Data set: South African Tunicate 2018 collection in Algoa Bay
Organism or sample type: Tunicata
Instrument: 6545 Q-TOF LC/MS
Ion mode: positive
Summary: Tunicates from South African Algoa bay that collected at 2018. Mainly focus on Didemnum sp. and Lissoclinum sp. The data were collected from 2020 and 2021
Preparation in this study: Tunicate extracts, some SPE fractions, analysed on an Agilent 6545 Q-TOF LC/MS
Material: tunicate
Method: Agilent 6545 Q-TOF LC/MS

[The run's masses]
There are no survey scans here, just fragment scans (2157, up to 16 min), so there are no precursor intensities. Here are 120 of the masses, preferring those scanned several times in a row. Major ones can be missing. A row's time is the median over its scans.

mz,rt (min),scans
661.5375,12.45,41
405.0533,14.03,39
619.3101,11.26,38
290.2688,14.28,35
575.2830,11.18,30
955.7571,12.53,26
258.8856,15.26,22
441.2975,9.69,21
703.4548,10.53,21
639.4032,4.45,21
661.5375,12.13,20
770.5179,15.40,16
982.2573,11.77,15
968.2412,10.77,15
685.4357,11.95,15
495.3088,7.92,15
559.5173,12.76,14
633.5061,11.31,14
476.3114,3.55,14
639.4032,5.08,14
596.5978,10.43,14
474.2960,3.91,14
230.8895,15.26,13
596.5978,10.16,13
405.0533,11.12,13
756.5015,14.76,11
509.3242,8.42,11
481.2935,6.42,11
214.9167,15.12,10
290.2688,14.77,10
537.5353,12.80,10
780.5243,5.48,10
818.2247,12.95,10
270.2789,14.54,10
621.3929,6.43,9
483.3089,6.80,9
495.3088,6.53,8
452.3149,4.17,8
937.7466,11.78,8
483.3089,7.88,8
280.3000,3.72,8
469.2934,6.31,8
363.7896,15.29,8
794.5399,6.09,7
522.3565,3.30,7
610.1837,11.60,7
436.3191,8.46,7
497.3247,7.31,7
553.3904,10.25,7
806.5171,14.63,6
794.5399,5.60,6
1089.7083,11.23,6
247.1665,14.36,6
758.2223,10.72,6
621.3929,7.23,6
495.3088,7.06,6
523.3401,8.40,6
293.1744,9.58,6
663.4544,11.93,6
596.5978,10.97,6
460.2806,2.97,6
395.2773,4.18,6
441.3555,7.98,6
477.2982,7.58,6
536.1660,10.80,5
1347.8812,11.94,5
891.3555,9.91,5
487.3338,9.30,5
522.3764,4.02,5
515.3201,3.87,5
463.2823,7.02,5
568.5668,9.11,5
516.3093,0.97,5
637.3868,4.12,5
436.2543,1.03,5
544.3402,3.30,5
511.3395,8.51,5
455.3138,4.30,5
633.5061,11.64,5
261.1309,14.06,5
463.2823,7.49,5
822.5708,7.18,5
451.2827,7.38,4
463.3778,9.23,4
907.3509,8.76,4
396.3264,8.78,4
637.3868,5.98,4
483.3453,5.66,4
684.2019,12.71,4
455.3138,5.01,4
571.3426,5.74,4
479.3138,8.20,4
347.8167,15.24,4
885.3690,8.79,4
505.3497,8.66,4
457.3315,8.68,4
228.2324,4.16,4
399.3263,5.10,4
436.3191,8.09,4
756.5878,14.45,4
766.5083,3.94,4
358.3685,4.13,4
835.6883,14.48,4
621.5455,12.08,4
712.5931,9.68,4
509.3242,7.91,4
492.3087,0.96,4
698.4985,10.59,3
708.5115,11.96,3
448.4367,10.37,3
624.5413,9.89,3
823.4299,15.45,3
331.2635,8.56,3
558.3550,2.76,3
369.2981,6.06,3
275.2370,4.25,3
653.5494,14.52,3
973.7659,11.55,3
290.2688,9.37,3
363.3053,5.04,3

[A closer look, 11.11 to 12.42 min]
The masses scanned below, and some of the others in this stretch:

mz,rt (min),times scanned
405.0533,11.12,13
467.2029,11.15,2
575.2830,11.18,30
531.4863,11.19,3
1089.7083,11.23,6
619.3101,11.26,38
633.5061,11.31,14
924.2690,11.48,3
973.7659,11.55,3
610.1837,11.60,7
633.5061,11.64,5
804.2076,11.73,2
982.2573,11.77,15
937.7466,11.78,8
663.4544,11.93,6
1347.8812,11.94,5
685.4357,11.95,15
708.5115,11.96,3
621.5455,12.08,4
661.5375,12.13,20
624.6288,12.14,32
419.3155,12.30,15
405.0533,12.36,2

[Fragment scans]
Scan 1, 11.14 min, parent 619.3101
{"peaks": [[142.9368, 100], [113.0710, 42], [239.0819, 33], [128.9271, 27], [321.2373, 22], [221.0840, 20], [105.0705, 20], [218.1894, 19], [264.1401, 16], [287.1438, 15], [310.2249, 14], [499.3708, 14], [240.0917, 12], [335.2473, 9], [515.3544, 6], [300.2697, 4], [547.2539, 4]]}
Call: By mass alone: 113.0710 C5H9N2O+, 105.0705 C8H9+. No formula scored well. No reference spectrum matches.

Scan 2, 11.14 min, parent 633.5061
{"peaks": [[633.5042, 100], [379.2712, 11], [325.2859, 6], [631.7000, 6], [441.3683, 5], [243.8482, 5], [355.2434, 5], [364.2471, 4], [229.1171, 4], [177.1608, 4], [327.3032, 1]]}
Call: Best ion formula, uncertain: C34H69N2O8+. This scan alone may not settle the call.

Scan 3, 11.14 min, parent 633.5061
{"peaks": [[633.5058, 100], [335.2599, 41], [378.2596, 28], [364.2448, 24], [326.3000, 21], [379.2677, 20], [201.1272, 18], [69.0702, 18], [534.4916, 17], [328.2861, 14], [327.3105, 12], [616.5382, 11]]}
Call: Best ion formula, uncertain: C34H69N2O8+. This scan alone may not settle the call. Estimated probability 0.61.
Peak assignments: 69.0702: C5H9+ | 201.1272: C14H17O+ | 328.2861: C22H36N2+• | 335.2599: C24H33N+• | 379.2677: C19H39O7+ | 633.5058: precursor
Structure candidates for C34H68N2O8 [M+H]+, most likely first: rhizochalin, CC(N)C(O)CCCCCCCC(=O)CCCCCCCCCCCCCCC(OC1OC(CO)C(O)C(O)C1O)C(C)N (0.30) | none of these (0.70)

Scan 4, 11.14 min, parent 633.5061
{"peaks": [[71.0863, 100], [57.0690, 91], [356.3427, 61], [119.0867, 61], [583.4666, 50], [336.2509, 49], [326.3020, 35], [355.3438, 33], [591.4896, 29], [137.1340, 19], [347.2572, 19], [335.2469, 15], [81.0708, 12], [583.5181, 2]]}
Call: Best ion formula, uncertain: C34H69N2O8+. This scan alone may not settle the call.

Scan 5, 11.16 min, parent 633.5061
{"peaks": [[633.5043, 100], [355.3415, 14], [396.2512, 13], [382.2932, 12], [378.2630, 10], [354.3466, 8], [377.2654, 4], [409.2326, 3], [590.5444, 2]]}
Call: Best ion formula, uncertain: C34H69N2O8+. This scan alone may not settle the call.

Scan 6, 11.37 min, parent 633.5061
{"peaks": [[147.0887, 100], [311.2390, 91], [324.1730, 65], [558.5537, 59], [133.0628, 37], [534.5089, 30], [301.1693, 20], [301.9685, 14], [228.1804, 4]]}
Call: Best ion formula, uncertain: C34H69N2O8+. This scan alone may not settle the call.

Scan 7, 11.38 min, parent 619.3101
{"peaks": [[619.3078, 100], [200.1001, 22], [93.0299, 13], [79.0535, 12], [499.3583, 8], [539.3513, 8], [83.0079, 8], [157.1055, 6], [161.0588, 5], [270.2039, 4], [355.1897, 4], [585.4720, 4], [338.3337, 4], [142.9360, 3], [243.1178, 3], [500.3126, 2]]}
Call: Precursor loses SO3 to 539.3513. By mass alone: 79.0535 C6H7+. No formula scored well. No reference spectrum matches.

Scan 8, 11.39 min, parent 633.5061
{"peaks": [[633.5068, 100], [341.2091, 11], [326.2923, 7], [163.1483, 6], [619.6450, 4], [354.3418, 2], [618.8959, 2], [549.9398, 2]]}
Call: Tentatively rhizochalin, CC(N)C(O)CCCCCCCC(=O)CCCCCCCCCCCCCCC(OC1OC(CO)C(O)C(O)C1O)C(C)N or a related isomer (C34H68N2O8, [M+H]+). This scan alone may not settle the call. Estimated probability 0.51.
Peak assignments: 163.1483: C12H19+ | 341.2091: C22H29O3+ | 633.5068: precursor

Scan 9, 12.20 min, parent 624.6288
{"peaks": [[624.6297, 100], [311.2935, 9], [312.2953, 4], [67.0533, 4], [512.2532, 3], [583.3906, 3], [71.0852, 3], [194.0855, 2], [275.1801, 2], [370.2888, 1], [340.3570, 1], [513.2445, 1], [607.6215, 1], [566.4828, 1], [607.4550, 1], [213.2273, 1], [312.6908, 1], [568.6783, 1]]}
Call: Best ion formula, uncertain: C40H82NO3+. Estimated probability 0.82.
Peak assignments: 67.0533: C5H7+ | 71.0852: C5H11+ | 311.2935: C20H39O2+ | 340.3570: C22H46NO+ | 624.6297: precursor
Structure candidates, most likely first: 2-[2-hydroxyethyl(octadecyl)amino]ethyl octadecanoate, CCCCCCCCCCCCCCCCCCN(CCO)CCOC(=O)CCCCCCCCCCCCCCCCC as [M+H]+ (0.14) | Arachidic anhydride, CCCCCCCCCCCCCCCCCCCC(=O)OC(=O)CCCCCCCCCCCCCCCCCCC as [M+NH4]+ (0.08) | octadecanoyl docosanoate, CCCCCCCCCCCCCCCCCCCCCC(=O)OC(=O)CCCCCCCCCCCCCCCCC as [M+NH4]+ (0.07) | none of these (0.71)

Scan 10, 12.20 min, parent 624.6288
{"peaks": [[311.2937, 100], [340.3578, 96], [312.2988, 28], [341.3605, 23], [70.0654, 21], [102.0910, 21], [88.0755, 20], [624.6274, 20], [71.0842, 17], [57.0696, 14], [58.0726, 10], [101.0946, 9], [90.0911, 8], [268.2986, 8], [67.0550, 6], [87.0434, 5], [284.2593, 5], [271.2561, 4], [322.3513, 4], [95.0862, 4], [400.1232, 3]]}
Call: Tentatively 2-[2-hydroxyethyl(octadecyl)amino]ethyl octadecanoate, CCCCCCCCCCCCCCCCCCN(CCO)CCOC(=O)CCCCCCCCCCCCCCCCC or a related isomer (C40H81NO3, [M+H]+). Estimated probability 0.69.
Peak assignments: 57.0696: C4H9+ | 67.0550: C5H7+ | 70.0654: C4H8N+ | 87.0434: C4H7O2+ | 88.0755: C4H10NO+ | 90.0911: C4H12NO+ | 102.0910: C5H12NO+ | 268.2986: C18H38N+ | 311.2937: C20H39O2+ | 340.3578: C22H46NO+ | 624.6274: precursor

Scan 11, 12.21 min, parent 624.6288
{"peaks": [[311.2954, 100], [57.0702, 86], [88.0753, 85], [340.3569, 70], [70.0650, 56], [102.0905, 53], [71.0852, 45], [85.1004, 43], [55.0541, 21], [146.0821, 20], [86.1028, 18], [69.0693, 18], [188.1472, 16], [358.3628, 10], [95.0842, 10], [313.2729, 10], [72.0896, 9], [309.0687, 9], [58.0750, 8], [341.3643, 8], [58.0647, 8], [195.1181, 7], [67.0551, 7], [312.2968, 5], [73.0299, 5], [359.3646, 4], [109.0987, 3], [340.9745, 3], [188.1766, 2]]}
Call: Ion formula C40H82NO3+; adduct and structure open. Estimated probability 0.99.
Peak assignments: 55.0541: C4H7+ | 57.0702: C4H9+ | 58.0647: C3H8N+ | 69.0693: C5H9+ | 70.0650: C4H8N+ | 71.0852: C5H11+ | 85.1004: C6H13+ | 88.0753: C4H10NO+ | 102.0905: C5H12NO+ | 313.2729: C19H37O3+ | 340.3569: C22H46NO+
Structure candidates for C40H81NO3 [M+H]+, most likely first: 2-[2-hydroxyethyl(octadecyl)amino]ethyl octadecanoate, CCCCCCCCCCCCCCCCCCN(CCO)CCOC(=O)CCCCCCCCCCCCCCCCC (0.48) | none of these (0.52)

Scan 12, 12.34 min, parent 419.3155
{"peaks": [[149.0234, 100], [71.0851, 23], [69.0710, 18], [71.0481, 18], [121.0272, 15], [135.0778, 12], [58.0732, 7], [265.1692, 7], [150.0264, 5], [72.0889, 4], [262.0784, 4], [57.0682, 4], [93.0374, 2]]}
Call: Likely formula C26H42O4 ([M+H]+, ion C26H43O4+). Estimated probability 0.86.
Peak assignments: 71.0481: C4H7O+ | 71.0851: C5H11+ | 121.0272: C7H5O2+ | 149.0234: C8H5O3+

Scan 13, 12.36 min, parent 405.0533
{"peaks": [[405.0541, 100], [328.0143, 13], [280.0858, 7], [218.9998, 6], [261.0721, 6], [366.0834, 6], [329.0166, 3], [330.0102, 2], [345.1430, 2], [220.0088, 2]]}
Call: Best ion formula, uncertain: C24H18ClS2+. This scan alone may not settle the call. Estimated probability 0.74.
Peak assignments: 261.0721: C18H13S+ | 328.0143: C18H13ClS2+• | 405.0541: precursor

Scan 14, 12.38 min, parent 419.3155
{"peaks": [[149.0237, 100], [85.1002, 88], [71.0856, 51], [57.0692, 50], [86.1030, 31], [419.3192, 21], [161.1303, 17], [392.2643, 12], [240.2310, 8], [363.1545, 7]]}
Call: Formula candidates: C26H43O4+ 0.79. Top candidate: [M+H]+ of C26H42O4. If C26H43O4+: fragments: 149.0237 C8H5O3+, 85.1002 C6H13+, 71.0856 C5H11+, 57.0692 C4H9+. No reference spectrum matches.

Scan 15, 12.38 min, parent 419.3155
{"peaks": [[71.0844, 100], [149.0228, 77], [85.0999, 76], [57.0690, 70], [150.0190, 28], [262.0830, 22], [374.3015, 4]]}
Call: By mass alone: 71.0844 C5H11+, 57.0690 C4H9+. No formula scored well. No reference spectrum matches.

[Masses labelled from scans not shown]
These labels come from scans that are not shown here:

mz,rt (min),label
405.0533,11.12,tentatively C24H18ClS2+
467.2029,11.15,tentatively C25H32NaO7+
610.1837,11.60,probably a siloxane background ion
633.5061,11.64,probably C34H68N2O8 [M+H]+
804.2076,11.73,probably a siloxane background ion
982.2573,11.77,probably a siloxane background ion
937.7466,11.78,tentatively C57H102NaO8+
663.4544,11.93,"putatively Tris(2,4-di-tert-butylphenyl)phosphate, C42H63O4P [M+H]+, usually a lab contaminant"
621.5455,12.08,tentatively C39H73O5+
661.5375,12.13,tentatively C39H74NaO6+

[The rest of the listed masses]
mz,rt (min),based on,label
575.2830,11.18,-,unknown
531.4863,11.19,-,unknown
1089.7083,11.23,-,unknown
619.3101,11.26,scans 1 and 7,unknown
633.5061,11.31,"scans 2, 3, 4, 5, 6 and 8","tentatively rhizochalin or an isomer, C34H68N2O8 [M+H]+"
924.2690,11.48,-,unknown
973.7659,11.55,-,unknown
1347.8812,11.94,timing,"probably [2M+Na]+ of the molecule that gives 663.4544 (putatively Tris(2,4-di-tert-butylphenyl)phosphate), usually a lab contaminant"
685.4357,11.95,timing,"probably [M+Na]+ of the molecule that gives 663.4544 (putatively Tris(2,4-di-tert-butylphenyl)phosphate), usually a lab contaminant"
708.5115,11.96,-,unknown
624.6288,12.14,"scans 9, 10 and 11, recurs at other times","tentatively 2-[2-hydroxyethyl(octadecyl)amino]ethyl octadecanoate or an isomer, C40H81NO3 [M+H]+, usually a lab contaminant (perhaps background, or a peak's tail)"
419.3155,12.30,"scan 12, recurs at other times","probably C26H42O4 [M+H]+ (perhaps background, or a peak's tail)"
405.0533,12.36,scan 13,tentatively C24H18ClS2+

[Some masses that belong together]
- At 11.93 min, 3 masses probably come from one molecule, putatively Tris(2,4-di-tert-butylphenyl)phosphate (C42H63O4P), usually a lab contaminant: 663.4544 [M+H]+, 685.4357 [M+Na]+ and 1347.8812 [2M+Na]+.